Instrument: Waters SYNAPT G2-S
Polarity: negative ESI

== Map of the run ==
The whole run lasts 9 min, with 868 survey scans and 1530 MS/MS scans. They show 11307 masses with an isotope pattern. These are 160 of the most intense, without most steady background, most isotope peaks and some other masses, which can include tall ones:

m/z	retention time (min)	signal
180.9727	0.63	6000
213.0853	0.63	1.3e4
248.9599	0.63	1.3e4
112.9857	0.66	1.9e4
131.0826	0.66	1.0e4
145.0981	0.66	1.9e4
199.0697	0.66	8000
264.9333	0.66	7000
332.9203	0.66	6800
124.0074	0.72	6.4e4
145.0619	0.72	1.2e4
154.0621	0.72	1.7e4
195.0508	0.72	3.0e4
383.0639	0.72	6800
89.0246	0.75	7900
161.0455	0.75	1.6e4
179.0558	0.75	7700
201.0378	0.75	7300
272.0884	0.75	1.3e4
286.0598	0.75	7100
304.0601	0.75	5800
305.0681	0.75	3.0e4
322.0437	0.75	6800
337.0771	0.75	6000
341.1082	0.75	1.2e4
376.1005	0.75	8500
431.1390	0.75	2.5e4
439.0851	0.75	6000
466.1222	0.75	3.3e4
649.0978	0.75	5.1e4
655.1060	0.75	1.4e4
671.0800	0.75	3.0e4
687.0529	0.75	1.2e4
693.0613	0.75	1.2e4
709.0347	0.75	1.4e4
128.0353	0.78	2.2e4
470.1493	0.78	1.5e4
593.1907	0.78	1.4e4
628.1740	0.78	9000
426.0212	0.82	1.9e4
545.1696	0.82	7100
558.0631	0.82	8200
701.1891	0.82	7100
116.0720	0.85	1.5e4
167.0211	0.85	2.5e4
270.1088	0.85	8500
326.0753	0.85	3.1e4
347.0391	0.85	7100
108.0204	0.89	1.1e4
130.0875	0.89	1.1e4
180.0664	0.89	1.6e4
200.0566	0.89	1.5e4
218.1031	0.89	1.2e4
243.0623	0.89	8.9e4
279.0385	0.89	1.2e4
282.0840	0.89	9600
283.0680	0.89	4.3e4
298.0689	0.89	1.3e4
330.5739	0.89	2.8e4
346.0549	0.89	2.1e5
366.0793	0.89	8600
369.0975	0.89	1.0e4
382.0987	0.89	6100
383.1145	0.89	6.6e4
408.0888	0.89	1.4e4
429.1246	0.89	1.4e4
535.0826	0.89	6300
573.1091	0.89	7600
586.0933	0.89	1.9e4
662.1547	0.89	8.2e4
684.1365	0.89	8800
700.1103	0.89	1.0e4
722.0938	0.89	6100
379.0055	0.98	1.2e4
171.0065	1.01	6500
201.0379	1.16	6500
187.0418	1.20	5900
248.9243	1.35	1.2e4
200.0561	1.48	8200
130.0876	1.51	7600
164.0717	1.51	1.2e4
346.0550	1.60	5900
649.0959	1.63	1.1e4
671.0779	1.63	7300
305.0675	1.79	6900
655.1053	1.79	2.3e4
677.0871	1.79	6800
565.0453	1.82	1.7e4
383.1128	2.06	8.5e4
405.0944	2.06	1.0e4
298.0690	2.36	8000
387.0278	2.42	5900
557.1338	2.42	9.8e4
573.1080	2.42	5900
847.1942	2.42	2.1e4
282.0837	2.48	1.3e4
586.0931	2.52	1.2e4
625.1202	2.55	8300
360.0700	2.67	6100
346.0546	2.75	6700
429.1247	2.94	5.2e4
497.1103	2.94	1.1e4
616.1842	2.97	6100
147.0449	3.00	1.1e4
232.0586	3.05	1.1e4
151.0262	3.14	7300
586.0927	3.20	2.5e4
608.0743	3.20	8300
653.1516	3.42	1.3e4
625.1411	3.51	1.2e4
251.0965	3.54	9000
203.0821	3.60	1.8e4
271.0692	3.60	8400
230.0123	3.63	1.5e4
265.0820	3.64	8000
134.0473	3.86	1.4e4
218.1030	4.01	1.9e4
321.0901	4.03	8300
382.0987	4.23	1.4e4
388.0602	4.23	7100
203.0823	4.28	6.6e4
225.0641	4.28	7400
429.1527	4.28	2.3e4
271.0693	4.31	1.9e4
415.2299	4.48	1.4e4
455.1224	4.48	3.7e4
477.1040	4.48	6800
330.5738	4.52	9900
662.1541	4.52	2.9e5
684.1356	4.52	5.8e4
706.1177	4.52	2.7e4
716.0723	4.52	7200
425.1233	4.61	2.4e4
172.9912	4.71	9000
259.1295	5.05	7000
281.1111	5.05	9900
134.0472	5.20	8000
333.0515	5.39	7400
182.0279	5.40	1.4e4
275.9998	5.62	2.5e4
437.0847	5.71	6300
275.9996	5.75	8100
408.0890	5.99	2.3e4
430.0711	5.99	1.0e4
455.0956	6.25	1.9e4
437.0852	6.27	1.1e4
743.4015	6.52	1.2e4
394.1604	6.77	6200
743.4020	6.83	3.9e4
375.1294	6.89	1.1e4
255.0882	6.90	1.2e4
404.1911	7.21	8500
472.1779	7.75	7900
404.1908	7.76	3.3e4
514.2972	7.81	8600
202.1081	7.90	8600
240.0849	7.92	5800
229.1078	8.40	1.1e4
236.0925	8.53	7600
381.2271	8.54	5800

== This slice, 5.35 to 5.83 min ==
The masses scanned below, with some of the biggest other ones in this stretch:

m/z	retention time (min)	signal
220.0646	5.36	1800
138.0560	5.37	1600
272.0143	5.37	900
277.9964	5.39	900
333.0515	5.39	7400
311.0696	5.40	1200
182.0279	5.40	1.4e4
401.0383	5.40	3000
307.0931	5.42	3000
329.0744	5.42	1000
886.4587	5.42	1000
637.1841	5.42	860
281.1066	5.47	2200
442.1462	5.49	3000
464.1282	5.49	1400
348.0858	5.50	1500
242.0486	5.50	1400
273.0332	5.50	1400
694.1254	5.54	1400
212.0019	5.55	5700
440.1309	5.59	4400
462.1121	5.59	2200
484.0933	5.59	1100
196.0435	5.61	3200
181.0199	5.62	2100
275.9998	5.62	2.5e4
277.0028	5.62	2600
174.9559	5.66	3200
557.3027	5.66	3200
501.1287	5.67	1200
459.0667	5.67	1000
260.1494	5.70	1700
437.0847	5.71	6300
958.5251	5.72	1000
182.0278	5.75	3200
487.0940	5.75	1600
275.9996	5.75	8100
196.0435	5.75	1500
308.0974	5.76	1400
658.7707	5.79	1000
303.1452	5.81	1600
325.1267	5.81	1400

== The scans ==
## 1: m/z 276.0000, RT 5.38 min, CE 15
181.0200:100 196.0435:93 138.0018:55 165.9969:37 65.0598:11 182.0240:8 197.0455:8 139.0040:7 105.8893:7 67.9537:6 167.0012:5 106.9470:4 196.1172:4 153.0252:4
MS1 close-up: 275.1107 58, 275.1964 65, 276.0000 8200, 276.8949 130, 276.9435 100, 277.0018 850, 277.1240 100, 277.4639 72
Tentatively 3-(methylthio)acetaminophen sulfate, CSc1cc(NC(C)=O)ccc1OS(=O)(=O)O (C9H11NO5S2, [M-H]-). Class: Organic sulfuric acids and derivatives.
Assigned peaks: 138.0018 = C6H4NOS- | 165.9969 = C7H4NO2S- | 181.0200 = C8H7NO2S-• | 196.0435 = C9H10NO2S- (SO3 lost)
Ranked candidates for C9H11NO5S2 [M-H]-: 3-(methylthio)acetaminophen sulfate, CSc1cc(NC(C)=O)ccc1OS(=O)(=O)O: 0.64 | not listed: 0.36

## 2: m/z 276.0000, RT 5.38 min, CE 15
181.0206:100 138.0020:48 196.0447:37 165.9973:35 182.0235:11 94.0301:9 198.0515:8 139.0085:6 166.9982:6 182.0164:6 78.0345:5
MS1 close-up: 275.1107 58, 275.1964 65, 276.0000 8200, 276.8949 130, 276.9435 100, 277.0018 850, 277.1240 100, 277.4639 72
Tentatively 3-(methylthio)acetaminophen sulfate, CSc1cc(NC(C)=O)ccc1OS(=O)(=O)O (C9H11NO5S2, [M-H]-).
Assigned peaks: 78.0345 = C5H4N- | 94.0301 = C5H4NO- | 138.0020 = C6H4NOS- | 165.9973 = C7H4NO2S- | 181.0206 = C8H7NO2S-• | 196.0447 = C9H10NO2S- (SO3 lost)
Ranked candidates for C9H11NO5S2 [M-H]-: 3-(methylthio)acetaminophen sulfate, CSc1cc(NC(C)=O)ccc1OS(=O)(=O)O: 0.54 | not listed: 0.46

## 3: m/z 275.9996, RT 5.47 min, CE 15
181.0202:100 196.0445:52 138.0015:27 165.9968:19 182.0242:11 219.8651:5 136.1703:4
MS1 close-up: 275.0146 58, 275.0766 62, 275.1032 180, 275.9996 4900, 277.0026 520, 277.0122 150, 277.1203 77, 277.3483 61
Tentatively 3-(methylthio)acetaminophen sulfate, CSc1cc(NC(C)=O)ccc1OS(=O)(=O)O (C9H11NO5S2, [M-H]-).
Assigned peaks: 138.0015 = C6H4NOS- | 165.9968 = C7H4NO2S- | 181.0202 = C8H7NO2S-• | 196.0445 = C9H10NO2S- (SO3 lost)
Ranked candidates for C9H11NO5S2 [M-H]-: 3-(methylthio)acetaminophen sulfate, CSc1cc(NC(C)=O)ccc1OS(=O)(=O)O: 0.53 | not listed: 0.47

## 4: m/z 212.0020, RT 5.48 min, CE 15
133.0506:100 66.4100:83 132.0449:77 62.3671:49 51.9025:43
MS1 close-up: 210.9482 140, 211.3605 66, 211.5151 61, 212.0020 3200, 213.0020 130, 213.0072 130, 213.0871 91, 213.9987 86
Ion formula probably C8H6NO4S-. A better scan would help confirm this. Much of the strong signal is not assigned to this ion.

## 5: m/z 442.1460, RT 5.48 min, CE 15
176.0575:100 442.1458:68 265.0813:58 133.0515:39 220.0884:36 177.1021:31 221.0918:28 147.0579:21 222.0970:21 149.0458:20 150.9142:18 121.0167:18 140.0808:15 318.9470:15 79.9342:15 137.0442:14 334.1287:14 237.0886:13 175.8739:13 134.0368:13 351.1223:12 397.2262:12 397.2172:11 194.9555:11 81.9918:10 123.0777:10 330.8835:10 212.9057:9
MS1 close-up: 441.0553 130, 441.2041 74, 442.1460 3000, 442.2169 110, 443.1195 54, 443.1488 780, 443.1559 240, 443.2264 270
Ion formula probably C19H20N7O6-.
Assigned peaks: 121.0167 = C4HN4O- | 123.0777 = C3H11N2O3- | 134.0368 = C6H4N3O- | 149.0458 = C5H9O5- | 220.0884 = C14H10N3- | 265.0813 = C10H11N5O4-• | 351.1223 = C17H15N6O3- (C2H5NO3 lost) | 442.1458 = C19H20N7O6- precursor
Ranked candidates for C19H21N7O6 [M-H]-: Dihydrofolic acid, Nc1nc(=O)c2c([nH]1)NCC(CNc1ccc(C(=O)NC(CCC(=O)O)C(=O)O)cc1)=N2: 0.60 | N=C1N=C(O)C2=NC(CNc3ccc(C(=O)NC(CCC(=O)O)C(=O)O)cc3)CNC2=N1: 0.13 | not listed: 0.27

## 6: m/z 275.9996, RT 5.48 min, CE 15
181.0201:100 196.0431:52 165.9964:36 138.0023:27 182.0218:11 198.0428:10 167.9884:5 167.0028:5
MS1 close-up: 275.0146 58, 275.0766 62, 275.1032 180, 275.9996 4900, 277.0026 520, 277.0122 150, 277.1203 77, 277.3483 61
Tentatively 3-(methylthio)acetaminophen sulfate, CSc1cc(NC(C)=O)ccc1OS(=O)(=O)O (C9H11NO5S2, [M-H]-). Class: Organic sulfuric acids and derivatives.
Assigned peaks: 138.0023 = C6H4NOS- | 165.9964 = C7H4NO2S- | 181.0201 = C8H7NO2S-• | 196.0431 = C9H10NO2S- (SO3 lost)
Ranked candidates for C9H11NO5S2 [M-H]-: 3-(methylthio)acetaminophen sulfate, CSc1cc(NC(C)=O)ccc1OS(=O)(=O)O: 0.64 | not listed: 0.36

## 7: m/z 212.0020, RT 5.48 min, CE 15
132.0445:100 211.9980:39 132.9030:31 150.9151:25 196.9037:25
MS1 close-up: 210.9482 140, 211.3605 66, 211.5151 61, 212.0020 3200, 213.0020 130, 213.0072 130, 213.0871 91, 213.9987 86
C8H6NO4S-; most likely C8H7NO4S as [M-H]-. No structure assigned.
Assigned peaks: 132.0445 = C8H6NO- (SO3 lost)
Ranked candidates for C8H7NO4S [M-H]-: Indoxyl sulfate, O=S(=O)(O)Oc1c[nH]c2ccccc12: 0.26 | not listed: 0.74

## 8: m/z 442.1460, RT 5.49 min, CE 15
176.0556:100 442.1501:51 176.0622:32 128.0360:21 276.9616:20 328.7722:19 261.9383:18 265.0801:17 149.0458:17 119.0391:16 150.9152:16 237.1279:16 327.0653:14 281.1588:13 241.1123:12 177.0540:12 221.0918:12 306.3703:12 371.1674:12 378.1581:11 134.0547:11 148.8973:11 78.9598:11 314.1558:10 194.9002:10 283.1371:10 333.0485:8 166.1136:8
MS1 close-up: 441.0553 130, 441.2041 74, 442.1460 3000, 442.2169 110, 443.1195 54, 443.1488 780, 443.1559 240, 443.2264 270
Ion formula probably C19H20N7O6-.
Assigned peaks: 128.0360 = C5H6NO3- | 149.0458 = C5H9O5- | 176.0622 = C14H8-• | 177.0540 = C6H5N6O- | 241.1123 = C15H15NO2-• | 265.0801 = C10H11N5O4-• | 442.1501 = C19H20N7O6- precursor
Ranked candidates for C19H21N7O6 [M-H]-: Dihydrofolic acid, Nc1nc(=O)c2c([nH]1)NCC(CNc1ccc(C(=O)NC(CCC(=O)O)C(=O)O)cc1)=N2: 0.40 | N=C1N=C(O)C2=NC(CNc3ccc(C(=O)NC(CCC(=O)O)C(=O)O)cc3)CNC2=N1: 0.06 | not listed: 0.54

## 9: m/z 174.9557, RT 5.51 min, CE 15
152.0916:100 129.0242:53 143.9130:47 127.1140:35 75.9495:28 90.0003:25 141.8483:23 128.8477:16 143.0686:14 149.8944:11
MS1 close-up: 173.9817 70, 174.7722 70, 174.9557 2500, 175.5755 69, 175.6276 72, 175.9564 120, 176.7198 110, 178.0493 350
Ion formula probably CH5O6P2-. Much of the strong signal is not assigned to this ion.

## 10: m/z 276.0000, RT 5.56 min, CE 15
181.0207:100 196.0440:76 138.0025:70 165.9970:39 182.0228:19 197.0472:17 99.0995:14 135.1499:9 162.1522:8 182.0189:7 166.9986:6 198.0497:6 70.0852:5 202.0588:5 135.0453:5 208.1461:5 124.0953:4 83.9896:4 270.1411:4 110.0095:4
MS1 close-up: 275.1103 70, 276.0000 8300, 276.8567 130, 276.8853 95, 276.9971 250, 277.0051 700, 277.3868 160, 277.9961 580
Tentatively 3-(methylthio)acetaminophen sulfate, CSc1cc(NC(C)=O)ccc1OS(=O)(=O)O (C9H11NO5S2, [M-H]-).
Assigned peaks: 135.0453 = C8H7O2- | 138.0025 = C6H4NOS- | 165.9970 = C7H4NO2S- | 181.0207 = C8H7NO2S-• | 196.0440 = C9H10NO2S- (SO3 lost)
Ranked candidates for C9H11NO5S2 [M-H]-: 3-(methylthio)acetaminophen sulfate, CSc1cc(NC(C)=O)ccc1OS(=O)(=O)O: 0.53 | not listed: 0.47

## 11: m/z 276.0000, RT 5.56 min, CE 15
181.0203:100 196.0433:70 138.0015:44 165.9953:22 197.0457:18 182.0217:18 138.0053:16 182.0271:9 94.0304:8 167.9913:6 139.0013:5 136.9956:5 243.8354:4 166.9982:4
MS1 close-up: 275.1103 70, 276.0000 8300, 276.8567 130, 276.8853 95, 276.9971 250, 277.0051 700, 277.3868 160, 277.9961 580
Tentatively 3-(methylthio)acetaminophen sulfate, CSc1cc(NC(C)=O)ccc1OS(=O)(=O)O (C9H11NO5S2, [M-H]-).
Assigned peaks: 94.0304 = C5H4NO- | 138.0015 = C6H4NOS- | 181.0203 = C8H7NO2S-• | 182.0271 = C8H8NO2S- (CH2O3S lost) | 196.0433 = C9H10NO2S- (SO3 lost)
Ranked candidates for C9H11NO5S2 [M-H]-: 3-(methylthio)acetaminophen sulfate, CSc1cc(NC(C)=O)ccc1OS(=O)(=O)O: 0.53 | not listed: 0.47

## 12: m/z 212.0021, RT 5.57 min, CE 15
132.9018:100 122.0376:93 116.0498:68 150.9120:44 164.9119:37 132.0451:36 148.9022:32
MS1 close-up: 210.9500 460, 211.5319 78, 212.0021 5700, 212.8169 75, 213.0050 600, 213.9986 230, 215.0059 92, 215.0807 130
Ion formula probably C8H6NO4S-. Much of the strong signal is not assigned to this ion.

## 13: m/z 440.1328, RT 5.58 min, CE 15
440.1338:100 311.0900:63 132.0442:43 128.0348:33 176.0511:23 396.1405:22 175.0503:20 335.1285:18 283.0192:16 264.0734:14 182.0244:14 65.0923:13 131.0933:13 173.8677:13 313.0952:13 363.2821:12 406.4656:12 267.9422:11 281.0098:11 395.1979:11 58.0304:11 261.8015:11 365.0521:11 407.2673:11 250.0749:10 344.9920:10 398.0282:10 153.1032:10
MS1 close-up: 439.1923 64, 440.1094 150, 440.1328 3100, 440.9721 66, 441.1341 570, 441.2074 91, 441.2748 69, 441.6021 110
Tentatively folic acid, Nc1nc(=O)c2nc(CNc3ccc(C(=O)NC(CCC(=O)O)C(=O)O)cc3)cnc2[nH]1 (C19H19N7O6, [M-H]-).

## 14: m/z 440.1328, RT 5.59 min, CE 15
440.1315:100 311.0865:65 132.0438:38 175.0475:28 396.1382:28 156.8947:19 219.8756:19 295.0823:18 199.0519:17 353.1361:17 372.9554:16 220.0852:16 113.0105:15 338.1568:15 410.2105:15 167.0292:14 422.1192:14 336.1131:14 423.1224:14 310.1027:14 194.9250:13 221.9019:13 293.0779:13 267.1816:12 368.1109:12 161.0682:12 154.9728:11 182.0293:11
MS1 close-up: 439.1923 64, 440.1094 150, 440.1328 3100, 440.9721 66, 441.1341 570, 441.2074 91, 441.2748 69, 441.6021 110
Tentatively folic acid, Nc1nc(=O)c2nc(CNc3ccc(C(=O)NC(CCC(=O)O)C(=O)O)cc3)cnc2[nH]1 (C19H19N7O6, [M-H]-).
Assigned peaks: 161.0682 = C4H9N4O3- | 175.0475 = C4H7N4O4- | 199.0519 = C11H7N2O2- | 220.0852 = C9H10N5O2- | 311.0865 = C11H13N5O6-• | 336.1131 = C17H14N5O3- | 353.1361 = C17H17N6O3- (C2HNO3 lost) | 368.1109 = C16H14N7O4- (C3H4O2 lost) | 440.1315 = C19H18N7O6- precursor
Ranked candidates for C19H19N7O6 [M-H]-: folic acid, Nc1nc(=O)c2nc(CNc3ccc(C(=O)NC(CCC(=O)O)C(=O)O)cc3)cnc2[nH]1: 0.56 | Nc1nc2ncc(NCc3ccc(C(=O)NC(CCC(=O)O)C(=O)O)cc3)nc2c(=O)[nH]1: 0.03 | not listed: 0.41

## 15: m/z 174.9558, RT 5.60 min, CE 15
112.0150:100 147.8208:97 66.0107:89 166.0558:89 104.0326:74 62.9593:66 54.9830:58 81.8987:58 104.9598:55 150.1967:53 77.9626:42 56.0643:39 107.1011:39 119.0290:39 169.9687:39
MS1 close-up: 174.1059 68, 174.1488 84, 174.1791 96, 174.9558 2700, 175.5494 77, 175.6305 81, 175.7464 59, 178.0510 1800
Ion formula probably CH5O6P2-. Much of the strong signal is not assigned to this ion.

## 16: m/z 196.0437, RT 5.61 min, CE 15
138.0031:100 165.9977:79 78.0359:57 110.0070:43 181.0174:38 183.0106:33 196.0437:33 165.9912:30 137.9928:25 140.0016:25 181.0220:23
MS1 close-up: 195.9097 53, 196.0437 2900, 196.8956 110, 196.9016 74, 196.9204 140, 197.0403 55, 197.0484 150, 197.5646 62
This mass peaks at the same time as that of scan 1, whose fragments include this mass, so it may be a piece formed before the scan. Without that clue: Ion formula probably C9H10NO2S-.
Assigned peaks: 78.0359 = C5H4N- | 110.0070 = C5H4NS- (C4H6O2 lost) | 138.0031 = C6H4NOS- (C3H6O lost) | 165.9977 = C7H4NO2S- (C2H6 lost) | 196.0437 = C9H10NO2S- precursor

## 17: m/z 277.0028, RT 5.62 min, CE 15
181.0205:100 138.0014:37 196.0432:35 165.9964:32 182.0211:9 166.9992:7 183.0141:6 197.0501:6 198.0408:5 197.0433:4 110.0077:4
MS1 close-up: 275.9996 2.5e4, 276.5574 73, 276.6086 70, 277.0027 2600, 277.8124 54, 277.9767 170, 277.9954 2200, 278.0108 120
C9H10NO5S2-; most likely C9H11NO5S2 as [M-H]-. No structure assigned. What was isolated is the M+1 isotope of that ion.

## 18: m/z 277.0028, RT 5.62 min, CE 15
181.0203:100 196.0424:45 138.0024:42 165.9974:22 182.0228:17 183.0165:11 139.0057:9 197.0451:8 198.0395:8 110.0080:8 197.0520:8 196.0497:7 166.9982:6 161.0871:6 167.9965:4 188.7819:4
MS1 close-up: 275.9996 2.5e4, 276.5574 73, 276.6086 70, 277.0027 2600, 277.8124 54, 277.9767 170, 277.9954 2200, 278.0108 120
C9H10NO5S2-; most likely C9H11NO5S2 as [M-H]-. No structure assigned. What was isolated is the M+1 isotope of that ion.

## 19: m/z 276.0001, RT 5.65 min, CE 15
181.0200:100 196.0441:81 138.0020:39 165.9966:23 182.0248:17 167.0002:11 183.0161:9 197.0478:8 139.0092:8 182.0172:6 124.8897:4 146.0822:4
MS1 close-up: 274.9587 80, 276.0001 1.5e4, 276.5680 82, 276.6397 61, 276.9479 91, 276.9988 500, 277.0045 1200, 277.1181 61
Tentatively 3-(methylthio)acetaminophen sulfate, CSc1cc(NC(C)=O)ccc1OS(=O)(=O)O (C9H11NO5S2, [M-H]-).
Assigned peaks: 138.0020 = C6H4NOS- | 165.9966 = C7H4NO2S- | 181.0200 = C8H7NO2S-• | 196.0441 = C9H10NO2S- (SO3 lost)
Ranked candidates for C9H11NO5S2 [M-H]-: 3-(methylthio)acetaminophen sulfate, CSc1cc(NC(C)=O)ccc1OS(=O)(=O)O: 0.53 | not listed: 0.47

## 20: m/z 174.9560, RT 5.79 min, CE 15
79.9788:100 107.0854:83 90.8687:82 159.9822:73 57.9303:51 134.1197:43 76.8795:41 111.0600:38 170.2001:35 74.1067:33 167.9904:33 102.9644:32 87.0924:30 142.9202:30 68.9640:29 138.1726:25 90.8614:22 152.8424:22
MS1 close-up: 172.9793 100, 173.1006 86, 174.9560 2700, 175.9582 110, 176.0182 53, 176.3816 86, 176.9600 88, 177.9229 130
Ion formula probably CH5O6P2-. Much of the strong signal is not assigned to this ion.

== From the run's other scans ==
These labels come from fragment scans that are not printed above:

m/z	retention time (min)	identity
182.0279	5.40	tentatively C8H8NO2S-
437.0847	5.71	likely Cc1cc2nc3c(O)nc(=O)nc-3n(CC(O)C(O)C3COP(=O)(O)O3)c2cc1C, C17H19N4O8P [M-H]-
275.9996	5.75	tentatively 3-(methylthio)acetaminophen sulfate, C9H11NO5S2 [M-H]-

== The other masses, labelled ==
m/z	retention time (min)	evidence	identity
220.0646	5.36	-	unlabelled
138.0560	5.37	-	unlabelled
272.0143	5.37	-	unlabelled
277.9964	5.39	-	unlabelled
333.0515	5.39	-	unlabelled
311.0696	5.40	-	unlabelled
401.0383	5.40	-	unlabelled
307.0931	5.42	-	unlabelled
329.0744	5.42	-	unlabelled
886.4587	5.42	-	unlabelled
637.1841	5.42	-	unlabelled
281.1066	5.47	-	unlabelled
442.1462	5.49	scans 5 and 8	tentatively C19H20N7O6-
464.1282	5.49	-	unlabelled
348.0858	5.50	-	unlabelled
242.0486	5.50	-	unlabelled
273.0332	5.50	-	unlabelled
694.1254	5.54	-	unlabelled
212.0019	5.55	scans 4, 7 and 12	probably C8H7NO4S [M-H]-
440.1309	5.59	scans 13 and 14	tentatively folic acid, C19H19N7O6 [M-H]-
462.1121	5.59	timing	probably [M+Na-2H]- of the molecule that gives 440.1309 (tentatively folic acid)
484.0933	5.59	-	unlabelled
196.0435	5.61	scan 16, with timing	C9H10NO2S-, probably an in-source fragment of the molecule that gives 275.9998 (tentatively 3-(methylthio)acetaminophen sulfate)
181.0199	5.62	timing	probably an in-source fragment of the molecule that gives 275.9998 (tentatively 3-(methylthio)acetaminophen sulfate)
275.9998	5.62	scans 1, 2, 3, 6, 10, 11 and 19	tentatively 3-(methylthio)acetaminophen sulfate, C9H11NO5S2 [M-H]-
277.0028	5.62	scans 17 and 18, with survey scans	probably an isotope peak of 275.9998
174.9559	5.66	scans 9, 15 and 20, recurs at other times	tentatively CH5O6P2- (the spectrum may be mixed) (perhaps background, or a peak's tail)
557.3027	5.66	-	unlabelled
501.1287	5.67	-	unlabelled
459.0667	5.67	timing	probably [M+Na-2H]- of the molecule that gives 437.0847 (C17H19N4O8P)
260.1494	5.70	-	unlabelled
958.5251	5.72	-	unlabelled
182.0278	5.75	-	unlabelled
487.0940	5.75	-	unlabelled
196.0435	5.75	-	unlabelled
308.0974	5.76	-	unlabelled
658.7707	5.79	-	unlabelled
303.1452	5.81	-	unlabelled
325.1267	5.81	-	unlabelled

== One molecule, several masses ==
- At 5.59 min, 2 masses probably come from one molecule, tentatively folic acid (C19H19N7O6): 440.1309 [M-H]- and 462.1121 [M+Na-2H]-.
- At 5.62 min, 3 masses probably come from one molecule, tentatively 3-(methylthio)acetaminophen sulfate (C9H11NO5S2): 275.9998 [M-H]-, 181.0199 fragment and 196.0435 fragment.
- At 5.71 min, 2 masses probably come from one molecule, likely Cc1cc2nc3c(O)nc(=O)nc-3n(CC(O)C(O)C3COP(=O)(O)O3)c2cc1C (C17H19N4O8P): 437.0847 [M-H]- and 459.0667 [M+Na-2H]-.